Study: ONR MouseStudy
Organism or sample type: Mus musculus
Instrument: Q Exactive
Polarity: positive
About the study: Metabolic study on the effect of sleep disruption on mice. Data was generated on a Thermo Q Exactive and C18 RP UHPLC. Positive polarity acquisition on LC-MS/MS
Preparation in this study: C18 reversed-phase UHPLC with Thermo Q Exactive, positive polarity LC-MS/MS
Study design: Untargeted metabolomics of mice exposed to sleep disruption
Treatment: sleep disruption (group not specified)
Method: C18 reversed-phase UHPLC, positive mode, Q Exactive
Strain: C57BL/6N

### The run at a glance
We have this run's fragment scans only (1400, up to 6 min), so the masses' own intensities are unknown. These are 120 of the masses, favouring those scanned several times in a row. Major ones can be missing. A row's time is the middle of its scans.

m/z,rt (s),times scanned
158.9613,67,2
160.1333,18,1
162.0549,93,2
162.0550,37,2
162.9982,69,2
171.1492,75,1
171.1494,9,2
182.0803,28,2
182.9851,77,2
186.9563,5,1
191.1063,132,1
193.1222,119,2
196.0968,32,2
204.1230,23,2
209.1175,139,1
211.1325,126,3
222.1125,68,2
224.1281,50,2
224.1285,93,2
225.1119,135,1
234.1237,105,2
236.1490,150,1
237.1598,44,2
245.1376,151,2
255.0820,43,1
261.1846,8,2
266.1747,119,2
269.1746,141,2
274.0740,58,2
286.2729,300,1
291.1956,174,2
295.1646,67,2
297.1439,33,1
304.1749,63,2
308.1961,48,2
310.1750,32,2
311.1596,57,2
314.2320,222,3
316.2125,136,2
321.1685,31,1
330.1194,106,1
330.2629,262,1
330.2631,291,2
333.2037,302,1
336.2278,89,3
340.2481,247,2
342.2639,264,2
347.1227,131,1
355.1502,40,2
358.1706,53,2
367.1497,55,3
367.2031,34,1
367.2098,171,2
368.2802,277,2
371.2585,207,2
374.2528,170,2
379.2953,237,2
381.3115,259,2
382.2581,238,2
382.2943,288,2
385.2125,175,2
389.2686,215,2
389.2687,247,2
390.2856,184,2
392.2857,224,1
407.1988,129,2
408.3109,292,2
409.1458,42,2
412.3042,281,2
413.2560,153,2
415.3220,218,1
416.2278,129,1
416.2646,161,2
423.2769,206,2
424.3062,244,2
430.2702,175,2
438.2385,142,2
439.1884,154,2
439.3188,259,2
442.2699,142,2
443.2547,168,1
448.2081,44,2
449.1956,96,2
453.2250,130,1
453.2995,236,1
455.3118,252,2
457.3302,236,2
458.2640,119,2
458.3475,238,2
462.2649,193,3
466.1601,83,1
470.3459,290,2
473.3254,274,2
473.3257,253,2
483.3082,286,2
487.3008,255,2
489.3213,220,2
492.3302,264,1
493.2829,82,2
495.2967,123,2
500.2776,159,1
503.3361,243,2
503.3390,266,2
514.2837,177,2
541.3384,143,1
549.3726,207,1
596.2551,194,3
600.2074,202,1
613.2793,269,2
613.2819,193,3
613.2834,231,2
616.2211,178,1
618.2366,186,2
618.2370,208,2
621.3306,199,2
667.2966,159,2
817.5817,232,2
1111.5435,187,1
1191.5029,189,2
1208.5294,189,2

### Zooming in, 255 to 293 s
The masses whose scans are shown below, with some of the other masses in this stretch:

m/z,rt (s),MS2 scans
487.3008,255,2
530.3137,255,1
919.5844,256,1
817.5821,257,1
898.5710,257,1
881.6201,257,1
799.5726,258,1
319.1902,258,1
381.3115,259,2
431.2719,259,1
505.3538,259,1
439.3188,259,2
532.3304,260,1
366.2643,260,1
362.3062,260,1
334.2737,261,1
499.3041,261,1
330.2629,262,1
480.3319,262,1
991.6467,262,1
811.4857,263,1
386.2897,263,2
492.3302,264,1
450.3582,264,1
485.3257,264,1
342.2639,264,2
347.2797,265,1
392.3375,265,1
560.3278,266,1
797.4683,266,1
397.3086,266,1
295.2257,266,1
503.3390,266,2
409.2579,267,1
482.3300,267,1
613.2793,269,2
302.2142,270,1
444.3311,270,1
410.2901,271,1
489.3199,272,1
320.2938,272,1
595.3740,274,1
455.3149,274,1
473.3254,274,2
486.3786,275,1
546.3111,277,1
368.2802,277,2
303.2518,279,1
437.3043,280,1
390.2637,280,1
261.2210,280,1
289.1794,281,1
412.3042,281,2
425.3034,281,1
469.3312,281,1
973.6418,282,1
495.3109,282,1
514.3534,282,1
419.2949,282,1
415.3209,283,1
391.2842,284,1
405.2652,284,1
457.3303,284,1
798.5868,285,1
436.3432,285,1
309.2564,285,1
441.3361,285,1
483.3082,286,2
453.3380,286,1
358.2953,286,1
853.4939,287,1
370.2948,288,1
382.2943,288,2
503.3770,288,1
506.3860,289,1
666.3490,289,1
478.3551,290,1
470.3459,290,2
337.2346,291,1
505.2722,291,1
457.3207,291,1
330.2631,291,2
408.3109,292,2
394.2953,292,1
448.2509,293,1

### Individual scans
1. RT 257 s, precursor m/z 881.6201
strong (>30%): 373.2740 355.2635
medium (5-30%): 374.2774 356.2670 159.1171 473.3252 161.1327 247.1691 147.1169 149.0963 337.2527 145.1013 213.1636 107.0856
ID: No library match. Formula: undetermined. Small ions: 161.1327 C12H17+, 159.1171 C12H15+, 147.1169 C11H15+, 145.1013 C11H13+, 107.0856 C8H11+.

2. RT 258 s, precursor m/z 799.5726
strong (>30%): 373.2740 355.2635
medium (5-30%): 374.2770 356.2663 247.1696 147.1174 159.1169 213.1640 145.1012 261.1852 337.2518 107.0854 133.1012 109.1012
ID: Composition C48H79O9+; not identified further. Another ion of the same compound would help confirm this.
Annotated peaks:
- 107.0854 C8H11+
- 109.1012 C8H13+
- 145.1012 C11H13+
- 147.1174 C11H15+
- 159.1169 C12H15+
- 213.1640 C16H21+
- 247.1696 C16H23O2+
- 261.1852 C17H25O2+
- 337.2518 C24H33O+
- 355.2635 C24H35O2+
- 373.2740 C24H37O3+

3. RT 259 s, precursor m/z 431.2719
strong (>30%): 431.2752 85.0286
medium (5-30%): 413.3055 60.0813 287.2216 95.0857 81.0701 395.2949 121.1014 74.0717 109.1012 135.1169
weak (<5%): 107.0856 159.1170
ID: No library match. Formula candidates: C25H39N2O2S+ 0.12. Precursor loses HCl to 395.2949. Small ions: 159.1170 C12H15+, 135.1169 C10H15+, 109.1012 C8H13+, 107.0856 C8H11+, 95.0857 C7H11+, 85.0286 C4H5O2+, 81.0701 C6H9+, 74.0717 C2H8N3+, 60.0813 C3H10N+.

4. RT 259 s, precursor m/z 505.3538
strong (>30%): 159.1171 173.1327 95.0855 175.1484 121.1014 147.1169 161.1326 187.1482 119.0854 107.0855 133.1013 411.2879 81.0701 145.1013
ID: Tentative composition C30H49O6+. This scan alone may not settle the call.
Annotated peaks:
- 81.0701 C6H9+
- 95.0855 C7H11+
- 107.0855 C8H11+
- 119.0854 C9H11+
- 145.1013 C11H13+
- 147.1169 C11H15+
- 159.1171 C12H15+
- 161.1326 C12H17+
- 173.1327 C13H17+
- 175.1484 C13H19+
- 187.1482 C14H19+
- 411.2879 C27H39O3+

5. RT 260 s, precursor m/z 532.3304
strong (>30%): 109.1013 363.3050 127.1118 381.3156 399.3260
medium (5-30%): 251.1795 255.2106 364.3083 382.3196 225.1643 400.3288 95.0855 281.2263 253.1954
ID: Tentative composition C27H50NO7S+.
Annotated peaks:
- 95.0855 C7H11+
- 109.1013 C8H13+
- 127.1118 C8H15O+
- 225.1643 C17H21+
- 251.1795 C19H23+
- 253.1954 C19H25+
- 255.2106 C19H27+
- 281.2263 C21H29+

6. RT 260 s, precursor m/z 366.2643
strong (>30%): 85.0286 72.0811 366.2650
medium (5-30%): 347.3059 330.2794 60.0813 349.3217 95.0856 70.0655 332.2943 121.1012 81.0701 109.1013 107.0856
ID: A weak lead: CAR 14:3, C21H35NO4, [M+H]+.
Annotated peaks:
- 60.0813 C3H10N+
- 70.0655 C4H8N+
- 72.0811 C4H10N+
- 81.0701 C6H9+
- 85.0286 C4H5O2+
- 95.0856 C7H11+
- 107.0856 C8H11+
- 109.1013 C8H13+
- 366.2650 precursor

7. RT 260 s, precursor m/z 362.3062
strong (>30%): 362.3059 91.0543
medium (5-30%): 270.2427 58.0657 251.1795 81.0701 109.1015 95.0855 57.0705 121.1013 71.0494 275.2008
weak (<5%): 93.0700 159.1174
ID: Likely C[N+](C)(CCCCCCCCCCCCCC(=O)O)Cc1ccccc1 or a close isomer (C23H40NO2, [M]+). Class: Benzene and substituted derivatives.
Annotated peaks:
- 57.0705 C4H9+
- 58.0657 C3H8N+
- 71.0494 C4H7O+
- 81.0701 C6H9+
- 91.0543 C7H7+
- 93.0700 C7H9+
- 95.0855 C7H11+
- 109.1015 C8H13+
- 159.1174 C12H15+
- 270.2427 C16H32NO2+ (C7H8 lost)
- 275.2008 C18H27O2+ (C5H13N lost)
- 362.3059 precursor

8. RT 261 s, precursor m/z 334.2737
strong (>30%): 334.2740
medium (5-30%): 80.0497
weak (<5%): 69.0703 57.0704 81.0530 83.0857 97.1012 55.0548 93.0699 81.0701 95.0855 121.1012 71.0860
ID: Likely 16-pyridin-1-ium-1-ylhexadecanoic acid, O=C(O)CCCCCCCCCCCCCCC[n+]1ccccc1 or a close isomer (C21H36NO2, [M]+).
Annotated peaks:
- 57.0704 C4H9+
- 69.0703 C5H9+
- 80.0497 C5H6N+
- 83.0857 C6H11+
- 334.2740 precursor

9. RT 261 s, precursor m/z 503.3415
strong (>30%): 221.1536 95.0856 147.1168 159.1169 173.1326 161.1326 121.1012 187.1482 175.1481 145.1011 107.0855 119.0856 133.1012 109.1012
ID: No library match. Formula: undetermined. Small ions: 173.1326 C13H17+, 161.1326 C12H17+, 159.1169 C12H15+, 147.1168 C11H15+, 145.1011 C11H13+, 119.0856 C9H11+, 109.1012 C8H13+, 107.0855 C8H11+, 95.0856 C7H11+.

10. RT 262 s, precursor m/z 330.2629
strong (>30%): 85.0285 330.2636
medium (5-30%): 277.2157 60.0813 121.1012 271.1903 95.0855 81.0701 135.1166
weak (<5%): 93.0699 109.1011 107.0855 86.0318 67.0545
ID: acylcarnitine; CAR 11:0; C18H35NO4; [M+H]+.
Annotated peaks:
- 60.0813 C3H10N+
- 81.0701 C6H9+
- 85.0285 C4H5O2+
- 93.0699 C7H9+
- 95.0855 C7H11+
- 107.0855 C8H11+
- 109.1011 C8H13+
- 135.1166 C10H15+
- 271.1903 C15H27O4+ (C3H9N lost)
- 277.2157 C18H29O2+ (2 H2O + NH3 lost)
- 330.2636 precursor

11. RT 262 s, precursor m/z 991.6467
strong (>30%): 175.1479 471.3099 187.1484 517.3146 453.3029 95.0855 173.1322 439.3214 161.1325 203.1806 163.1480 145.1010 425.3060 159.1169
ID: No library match. Formula: undetermined. Small ions: 173.1322 C13H17+, 163.1480 C12H19+, 161.1325 C12H17+, 159.1169 C12H15+, 145.1010 C11H13+, 95.0855 C7H11+.

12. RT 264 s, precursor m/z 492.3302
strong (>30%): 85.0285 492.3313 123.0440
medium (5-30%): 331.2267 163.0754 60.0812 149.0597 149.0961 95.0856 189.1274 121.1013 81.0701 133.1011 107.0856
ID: Likely formula C28H45NO6 ([M+H]+, ion C28H46NO6+).
Structure candidates for C28H45NO6 [M+H]+, most likely first:
- C[N+](C)(C)CC(CC(=O)[O-])OC(=O)CCCCCC=CCCCCCCCc1cc(O)cc(O)c1 (in silico) 0.18
- none of these 0.82
Annotated peaks:
- 60.0812 C3H10N+
- 81.0701 C6H9+
- 85.0285 C4H5O2+
- 95.0856 C7H11+
- 107.0856 C8H11+
- 123.0440 C7H7O2+
- 149.0597 C9H9O2+
- 149.0961 C10H13O+
- 163.0754 C10H11O2+
- 189.1274 C13H17O+
- 331.2267 C21H31O3+
- 492.3313 precursor

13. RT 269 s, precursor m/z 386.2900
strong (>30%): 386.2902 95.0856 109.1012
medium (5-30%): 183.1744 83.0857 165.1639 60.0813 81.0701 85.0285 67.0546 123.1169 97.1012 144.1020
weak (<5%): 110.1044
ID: Likely formula C21H39NO5 ([M+H]+, ion C21H40NO5+).
Annotated peaks:
- 60.0813 C3H10N+
- 67.0546 C5H7+
- 81.0701 C6H9+
- 83.0857 C6H11+
- 85.0285 C4H5O2+
- 95.0856 C7H11+
- 97.1012 C7H13+
- 109.1012 C8H13+
- 123.1169 C9H15+
- 144.1020 C7H14NO2+
- 165.1639 C12H21+
- 183.1744 C12H23O+
- 386.2902 precursor

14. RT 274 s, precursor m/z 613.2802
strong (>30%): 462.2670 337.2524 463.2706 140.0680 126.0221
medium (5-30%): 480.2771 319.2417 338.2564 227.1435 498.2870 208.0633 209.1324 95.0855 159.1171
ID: Tentatively 3-Sulfocholyltaurine, CC(CCC(=O)NCCS(=O)(=O)O)C1CCC2C3C(O)CC4CC(OS(=O)(=O)O)CCC4(C)C3CC(O)C12C or a related isomer (C26H45NO10S2, [M+NH4]+). Class: Steroids and steroid derivatives.
Structure candidates for C26H45NO10S2 [M+NH4]+, most likely first:
- 3-Sulfocholyltaurine, CC(CCC(=O)NCCS(=O)(=O)O)C1CCC2C3C(O)CC4CC(OS(=O)(=O)O)CCC4(C)C3CC(O)C12C 0.28
- CC(CCC(=O)NCCS(=O)(=O)O)C1CCC2C3C(OS(=O)(=O)O)CC4CC(O)CCC4(C)C3CC(O)C12C 0.14
- CC(CCC(=O)NCCS(=O)(=O)O)C1CCC2C3C(O)CC4CC(O)CCC4(C)C3CC(OS(=O)(=O)O)C12C (in silico) 0.03
- none of these 0.55
Annotated peaks:
- 95.0855 C7H11+
- 126.0221 C2H8NO3S+
- 159.1171 C12H15+
- 208.0633 C7H14NO4S+
- 227.1435 C16H19O+
- 462.2670 C22H40NO9+
- 480.2771 C22H42NO10+

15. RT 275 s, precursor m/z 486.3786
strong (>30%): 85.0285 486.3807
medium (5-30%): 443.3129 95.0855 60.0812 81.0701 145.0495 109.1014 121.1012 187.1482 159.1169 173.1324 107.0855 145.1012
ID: acylcarnitine; CAR 20:1;O2; C27H51NO6; [M+H]+.
Annotated peaks:
- 60.0812 C3H10N+
- 81.0701 C6H9+
- 85.0285 C4H5O2+
- 95.0855 C7H11+
- 107.0855 C8H11+
- 109.1014 C8H13+
- 145.0495 C6H9O4+
- 145.1012 C11H13+
- 159.1169 C12H15+
- 173.1324 C13H17+
- 187.1482 C14H19+
- 486.3807 precursor

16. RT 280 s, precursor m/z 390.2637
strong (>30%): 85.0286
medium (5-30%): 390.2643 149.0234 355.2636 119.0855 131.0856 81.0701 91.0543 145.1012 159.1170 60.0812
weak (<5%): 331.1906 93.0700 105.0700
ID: Composition C23H36NO4+; not identified further.
Annotated peaks:
- 60.0812 C3H10N+
- 81.0701 C6H9+
- 85.0286 C4H5O2+
- 91.0543 C7H7+
- 93.0700 C7H9+
- 105.0700 C8H9+
- 119.0855 C9H11+
- 131.0856 C10H11+
- 145.1012 C11H13+
- 149.0234 C8H5O3+
- 159.1170 C12H15+
- 331.1906 C20H27O4+ (C3H9N lost)
- 390.2643 precursor

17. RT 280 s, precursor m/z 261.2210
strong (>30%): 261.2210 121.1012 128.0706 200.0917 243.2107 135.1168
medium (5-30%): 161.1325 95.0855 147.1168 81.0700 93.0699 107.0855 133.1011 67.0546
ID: Composition C18H29O+; not identified further.
Annotated peaks:
- 67.0546 C5H7+
- 81.0700 C6H9+
- 93.0699 C7H9+
- 95.0855 C7H11+
- 107.0855 C8H11+
- 135.1168 C10H15+
- 147.1168 C11H15+
- 161.1325 C12H17+
- 243.2107 C18H27+ (H2O lost)
- 261.2210 precursor

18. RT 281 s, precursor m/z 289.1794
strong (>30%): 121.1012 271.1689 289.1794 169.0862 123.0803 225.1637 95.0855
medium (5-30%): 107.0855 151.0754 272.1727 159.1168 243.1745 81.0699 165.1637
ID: Composition C18H25O3+; not identified further.
Annotated peaks:
- 81.0699 C6H9+
- 95.0855 C7H11+
- 107.0855 C8H11+
- 123.0803 C8H11O+
- 151.0754 C9H11O2+
- 159.1168 C12H15+
- 165.1637 C12H21+
- 169.0862 C9H13O3+
- 225.1637 C17H21+ (CH2O2 + H2O lost)
- 243.1745 C17H23O+ (CH2O2 lost)
- 271.1689 C18H23O2+ (H2O lost)
- 289.1794 precursor

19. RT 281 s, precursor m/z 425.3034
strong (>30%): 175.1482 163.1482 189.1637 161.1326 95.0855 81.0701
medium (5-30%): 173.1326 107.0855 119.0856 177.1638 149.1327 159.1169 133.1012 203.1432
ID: Composition C28H41O3+; not identified further.
Annotated peaks:
- 81.0701 C6H9+
- 95.0855 C7H11+
- 107.0855 C8H11+
- 119.0856 C9H11+
- 149.1327 C11H17+
- 159.1169 C12H15+
- 161.1326 C12H17+
- 163.1482 C12H19+
- 173.1326 C13H17+
- 175.1482 C13H19+
- 177.1638 C13H21+
- 189.1637 C14H21+
- 203.1432 C14H19O+

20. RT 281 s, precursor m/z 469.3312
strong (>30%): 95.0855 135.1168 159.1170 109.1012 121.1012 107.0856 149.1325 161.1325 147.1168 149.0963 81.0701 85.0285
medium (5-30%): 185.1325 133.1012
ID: Composition C30H45O4+; not identified further.
Annotated peaks:
- 81.0701 C6H9+
- 85.0285 C4H5O2+
- 95.0855 C7H11+
- 107.0856 C8H11+
- 109.1012 C8H13+
- 135.1168 C10H15+
- 147.1168 C11H15+
- 149.0963 C10H13O+
- 149.1325 C11H17+
- 159.1170 C12H15+
- 161.1325 C12H17+
- 185.1325 C14H17+

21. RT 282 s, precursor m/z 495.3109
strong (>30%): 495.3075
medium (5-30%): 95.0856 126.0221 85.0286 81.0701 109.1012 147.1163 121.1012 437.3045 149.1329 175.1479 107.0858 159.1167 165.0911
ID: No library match. Formula: undetermined. Small ions: 159.1167 C12H15+, 149.1329 C11H17+, 147.1163 C11H15+, 109.1012 C8H13+, 107.0858 C8H11+, 95.0856 C7H11+, 85.0286 C4H5O2+, 81.0701 C6H9+.

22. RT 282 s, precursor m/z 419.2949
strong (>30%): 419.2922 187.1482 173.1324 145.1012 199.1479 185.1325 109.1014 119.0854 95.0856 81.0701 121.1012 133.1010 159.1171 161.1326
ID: Composition C29H39O2+; not identified further.
Annotated peaks:
- 81.0701 C6H9+
- 95.0856 C7H11+
- 109.1014 C8H13+
- 119.0854 C9H11+
- 145.1012 C11H13+
- 159.1171 C12H15+
- 161.1326 C12H17+
- 173.1324 C13H17+
- 185.1325 C14H17+
- 187.1482 C14H19+
- 199.1479 C15H19+
- 419.2922 precursor

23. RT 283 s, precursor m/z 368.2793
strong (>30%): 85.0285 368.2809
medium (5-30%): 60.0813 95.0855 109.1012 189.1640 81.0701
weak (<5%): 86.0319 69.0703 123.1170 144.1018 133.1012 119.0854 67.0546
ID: Composition C21H38NO4+; not identified further.
Annotated peaks:
- 60.0813 C3H10N+
- 81.0701 C6H9+
- 85.0285 C4H5O2+
- 95.0855 C7H11+
- 109.1012 C8H13+
- 189.1640 C14H21+
- 368.2809 precursor

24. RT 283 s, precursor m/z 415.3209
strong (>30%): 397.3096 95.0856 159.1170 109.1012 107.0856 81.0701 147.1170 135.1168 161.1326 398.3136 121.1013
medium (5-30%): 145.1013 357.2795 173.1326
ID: Composition C27H43O3+; not identified further.
Annotated peaks:
- 81.0701 C6H9+
- 95.0856 C7H11+
- 107.0856 C8H11+
- 109.1012 C8H13+
- 135.1168 C10H15+
- 145.1013 C11H13+
- 147.1170 C11H15+
- 159.1170 C12H15+
- 161.1326 C12H17+
- 173.1326 C13H17+
- 357.2795 C24H37O2+ (C3H6O lost)
- 397.3096 C27H41O2+ (H2O lost)

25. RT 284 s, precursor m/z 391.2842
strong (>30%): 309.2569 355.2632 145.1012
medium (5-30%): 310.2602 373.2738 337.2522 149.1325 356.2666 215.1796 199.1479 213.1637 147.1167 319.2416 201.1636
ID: 12-Ketolithocholic acid, C24H38O4, [M+H]+, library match (level 2). SMILES CC(CCC(=O)O)C1CCC2C3CCC4CC(O)CCC4(C)C3CC(=O)C12C.
Annotated peaks:
- 145.1012 C11H13+
- 147.1167 C11H15+
- 149.1325 C11H17+
- 199.1479 C15H19+
- 201.1636 C15H21+
- 213.1637 C16H21+
- 215.1796 C16H23+
- 309.2569 C23H33+
- 319.2416 C24H31+
- 337.2522 C24H33O+ (3 H2O lost)
- 355.2632 C24H35O2+ (2 H2O lost)
- 373.2738 C24H37O3+ (H2O lost)

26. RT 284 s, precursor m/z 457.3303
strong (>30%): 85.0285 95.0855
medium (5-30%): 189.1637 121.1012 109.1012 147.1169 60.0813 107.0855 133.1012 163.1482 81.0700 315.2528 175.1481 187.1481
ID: Composition C29H45O4+; not identified further.
Annotated peaks:
- 81.0700 C6H9+
- 85.0285 C4H5O2+
- 95.0855 C7H11+
- 107.0855 C8H11+
- 109.1012 C8H13+
- 147.1169 C11H15+
- 163.1482 C12H19+
- 175.1481 C13H19+
- 187.1481 C14H19+
- 189.1637 C14H21+
- 315.2528 C18H35O4+

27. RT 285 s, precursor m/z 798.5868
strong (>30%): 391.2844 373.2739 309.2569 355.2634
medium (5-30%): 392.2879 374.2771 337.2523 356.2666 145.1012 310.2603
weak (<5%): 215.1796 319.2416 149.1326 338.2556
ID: Elutes with scan 25, and together they fit one molecule, C24H38O4, as [M+H]+ there and [2M+NH4]+ here. Likely 12-Ketolithocholic acid, CC(CCC(=O)O)C1CCC2C3CCC4CC(O)CCC4(C)C3CC(=O)C12C or a close isomer (C24H38O4, [2M+NH4]+). Class: Steroids and steroid derivatives. Another ion of the same compound would help confirm this.
Annotated peaks:
- 145.1012 C11H13+
- 149.1326 C11H17+
- 215.1796 C16H23+
- 309.2569 C23H33+
- 319.2416 C24H31+
- 337.2523 C24H33O+
- 355.2634 C24H35O2+
- 373.2739 C24H37O3+
- 391.2844 C24H39O4+

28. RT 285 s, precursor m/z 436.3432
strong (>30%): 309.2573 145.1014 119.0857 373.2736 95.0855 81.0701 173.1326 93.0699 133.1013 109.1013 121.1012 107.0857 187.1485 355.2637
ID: Composition C26H46NO4+; not identified further. This scan alone may not settle the call.
Annotated peaks:
- 81.0701 C6H9+
- 93.0699 C7H9+
- 95.0855 C7H11+
- 107.0857 C8H11+
- 109.1013 C8H13+
- 119.0857 C9H11+
- 145.1014 C11H13+
- 173.1326 C13H17+
- 187.1485 C14H19+
- 309.2573 C23H33+
- 355.2637 C24H35O2+
- 373.2736 C24H37O3+

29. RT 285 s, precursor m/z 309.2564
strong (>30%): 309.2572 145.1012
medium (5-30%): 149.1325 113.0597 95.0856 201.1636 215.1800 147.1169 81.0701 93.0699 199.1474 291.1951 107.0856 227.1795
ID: Tentative composition C23H33+. May be an in-source fragment.
Annotated peaks:
- 81.0701 C6H9+
- 93.0699 C7H9+
- 95.0856 C7H11+
- 107.0856 C8H11+
- 145.1012 C11H13+
- 147.1169 C11H15+
- 149.1325 C11H17+
- 199.1474 C15H19+
- 201.1636 C15H21+
- 215.1800 C16H23+ (C7H10 lost)
- 227.1795 C17H23+ (C6H10 lost)
- 309.2572 precursor

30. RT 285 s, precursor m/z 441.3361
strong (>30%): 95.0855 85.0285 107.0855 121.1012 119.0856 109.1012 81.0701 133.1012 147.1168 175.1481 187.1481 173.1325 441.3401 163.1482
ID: Composition C29H45O3+; not identified further.
Annotated peaks:
- 81.0701 C6H9+
- 85.0285 C4H5O2+
- 95.0855 C7H11+
- 107.0855 C8H11+
- 109.1012 C8H13+
- 119.0856 C9H11+
- 147.1168 C11H15+
- 163.1482 C12H19+
- 173.1325 C13H17+
- 175.1481 C13H19+
- 187.1481 C14H19+
- 441.3401 precursor

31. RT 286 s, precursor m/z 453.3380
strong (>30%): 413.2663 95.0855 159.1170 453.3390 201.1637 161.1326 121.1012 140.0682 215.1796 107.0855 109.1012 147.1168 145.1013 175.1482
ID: Composition C30H45O3+; not identified further.
Annotated peaks:
- 95.0855 C7H11+
- 107.0855 C8H11+
- 109.1012 C8H13+
- 145.1013 C11H13+
- 147.1168 C11H15+
- 159.1170 C12H15+
- 161.1326 C12H17+
- 175.1482 C13H19+
- 201.1637 C15H21+
- 215.1796 C16H23+
- 453.3390 precursor

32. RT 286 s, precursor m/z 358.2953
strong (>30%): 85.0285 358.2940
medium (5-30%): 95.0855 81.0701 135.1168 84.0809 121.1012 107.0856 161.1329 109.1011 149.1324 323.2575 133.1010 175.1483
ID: [M+H]+ of CAR 13:0, C20H39NO4 (rule-based lipid annotation). Branching and the place of the chain on the backbone are not determined.
Annotated peaks:
- 81.0701 C6H9+
- 84.0809 C5H10N+
- 85.0285 C4H5O2+
- 95.0855 C7H11+
- 107.0856 C8H11+
- 109.1011 C8H13+
- 135.1168 C10H15+
- 149.1324 C11H17+
- 161.1329 C12H17+
- 175.1483 C13H19+
- 323.2575 C20H35O3+ (H2O + NH3 lost)
- 358.2940 precursor

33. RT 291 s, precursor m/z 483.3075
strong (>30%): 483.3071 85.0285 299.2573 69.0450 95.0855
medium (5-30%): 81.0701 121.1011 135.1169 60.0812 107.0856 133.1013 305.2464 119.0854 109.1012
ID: Tentative composition C28H44NaO5+. Another ion of the same compound would help confirm this.
Annotated peaks:
- 81.0701 C6H9+
- 85.0285 C4H5O2+
- 95.0855 C7H11+
- 107.0856 C8H11+
- 109.1012 C8H13+
- 119.0854 C9H11+
- 135.1169 C10H15+
- 299.2573 C18H35O3+
- 483.3071 precursor

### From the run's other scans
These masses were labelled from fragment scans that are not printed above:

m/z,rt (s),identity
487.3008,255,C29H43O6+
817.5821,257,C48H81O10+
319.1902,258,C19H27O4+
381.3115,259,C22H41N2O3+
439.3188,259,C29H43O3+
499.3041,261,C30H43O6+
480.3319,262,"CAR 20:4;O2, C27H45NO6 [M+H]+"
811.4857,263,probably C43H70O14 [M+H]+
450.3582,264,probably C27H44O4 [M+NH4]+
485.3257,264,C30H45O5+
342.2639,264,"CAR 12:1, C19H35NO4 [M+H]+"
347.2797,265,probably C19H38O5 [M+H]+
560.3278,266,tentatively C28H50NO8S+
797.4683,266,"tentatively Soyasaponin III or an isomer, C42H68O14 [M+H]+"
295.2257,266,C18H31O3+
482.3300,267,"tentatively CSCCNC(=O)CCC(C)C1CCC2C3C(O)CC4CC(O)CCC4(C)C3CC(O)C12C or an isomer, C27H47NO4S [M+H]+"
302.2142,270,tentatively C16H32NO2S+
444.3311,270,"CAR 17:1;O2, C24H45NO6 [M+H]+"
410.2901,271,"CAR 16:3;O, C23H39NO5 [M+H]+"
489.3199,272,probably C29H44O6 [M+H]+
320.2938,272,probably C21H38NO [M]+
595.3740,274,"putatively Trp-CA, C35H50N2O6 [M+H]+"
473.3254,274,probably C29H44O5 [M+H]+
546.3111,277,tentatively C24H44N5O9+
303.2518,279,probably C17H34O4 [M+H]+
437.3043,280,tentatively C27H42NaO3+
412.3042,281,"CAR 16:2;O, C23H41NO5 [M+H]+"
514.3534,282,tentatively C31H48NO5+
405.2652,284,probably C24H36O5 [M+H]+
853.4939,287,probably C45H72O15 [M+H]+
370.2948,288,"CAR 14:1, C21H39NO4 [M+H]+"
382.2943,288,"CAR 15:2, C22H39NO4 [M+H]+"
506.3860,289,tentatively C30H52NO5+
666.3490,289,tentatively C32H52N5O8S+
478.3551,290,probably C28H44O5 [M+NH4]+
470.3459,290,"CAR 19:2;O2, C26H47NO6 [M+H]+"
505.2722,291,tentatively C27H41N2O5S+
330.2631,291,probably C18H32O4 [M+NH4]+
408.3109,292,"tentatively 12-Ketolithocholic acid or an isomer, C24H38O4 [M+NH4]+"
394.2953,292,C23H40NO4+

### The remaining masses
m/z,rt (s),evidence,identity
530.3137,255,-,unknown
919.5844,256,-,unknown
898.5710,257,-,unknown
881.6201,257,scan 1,unknown
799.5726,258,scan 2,probably C48H79O9+
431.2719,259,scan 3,unknown
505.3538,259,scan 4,tentatively C30H49O6+
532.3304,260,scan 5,tentatively C27H50NO7S+
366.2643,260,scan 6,"tentatively CAR 14:3, C21H35NO4 [M+H]+"
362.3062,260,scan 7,"likely C[N+](C)(CCCCCCCCCCCCCC(=O)O)Cc1ccccc1 or an isomer, C23H40NO2 [M]+"
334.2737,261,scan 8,"likely 16-pyridin-1-ium-1-ylhexadecanoic acid or an isomer, C21H36NO2 [M]+"
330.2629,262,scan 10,"CAR 11:0, C18H35NO4 [M+H]+"
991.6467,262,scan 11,unknown
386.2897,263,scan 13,probably C21H39NO5 [M+H]+
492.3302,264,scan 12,probably C28H45NO6 [M+H]+
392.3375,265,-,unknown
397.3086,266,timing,probably [M+H-2H2O]+ of the molecule that gives 450.3582 (C27H44O4)
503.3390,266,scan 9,unknown
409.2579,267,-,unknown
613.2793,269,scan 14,"tentatively 3-Sulfocholyltaurine or an isomer, C26H45NO10S2 [M+NH4]+"
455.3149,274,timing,probably [M+H-H2O]+ of the molecule that gives 473.3254 (C29H44O5)
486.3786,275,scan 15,"CAR 20:1;O2, C27H51NO6 [M+H]+"
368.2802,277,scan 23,C21H38NO4+
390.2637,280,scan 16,C23H36NO4+
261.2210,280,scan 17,C18H29O+
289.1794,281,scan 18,C18H25O3+
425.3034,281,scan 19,C28H41O3+
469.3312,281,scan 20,C30H45O4+
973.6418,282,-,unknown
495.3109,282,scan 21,unknown
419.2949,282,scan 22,C29H39O2+
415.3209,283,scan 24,C27H43O3+
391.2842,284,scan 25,"putatively 12-Ketolithocholic acid, C24H38O4 [M+H]+"
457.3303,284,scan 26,C29H45O4+
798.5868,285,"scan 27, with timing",probably [2M+NH4]+ of the molecule that gives 391.2842 (putatively 12-Ketolithocholic acid)
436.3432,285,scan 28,probably C26H46NO4+
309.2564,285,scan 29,tentatively C23H33+
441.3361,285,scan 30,C29H45O3+
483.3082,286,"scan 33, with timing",probably [M+Na]+ of the molecule that gives 478.3551 (C28H44O5)
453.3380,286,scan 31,C30H45O3+
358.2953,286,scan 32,"CAR 13:0, C20H39NO4 [M+H]+"
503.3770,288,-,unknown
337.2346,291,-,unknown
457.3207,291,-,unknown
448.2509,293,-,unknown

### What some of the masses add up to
- At 264 s, 2 masses probably come from one molecule, C27H44O4: 450.3582 [M+NH4]+ and 397.3086 [M+H-2H2O]+.
- At 274 s, 2 masses probably come from one molecule, C29H44O5: 473.3254 [M+H]+ and 455.3149 [M+H-H2O]+.
- At 284 s, 2 masses probably come from one molecule, putatively 12-Ketolithocholic acid (C24H38O4): 391.2842 [M+H]+ and 798.5868 [2M+NH4]+.
- At 290 s, 2 masses probably come from one molecule, C28H44O5: 478.3551 [M+NH4]+ and 483.3082 [M+Na]+.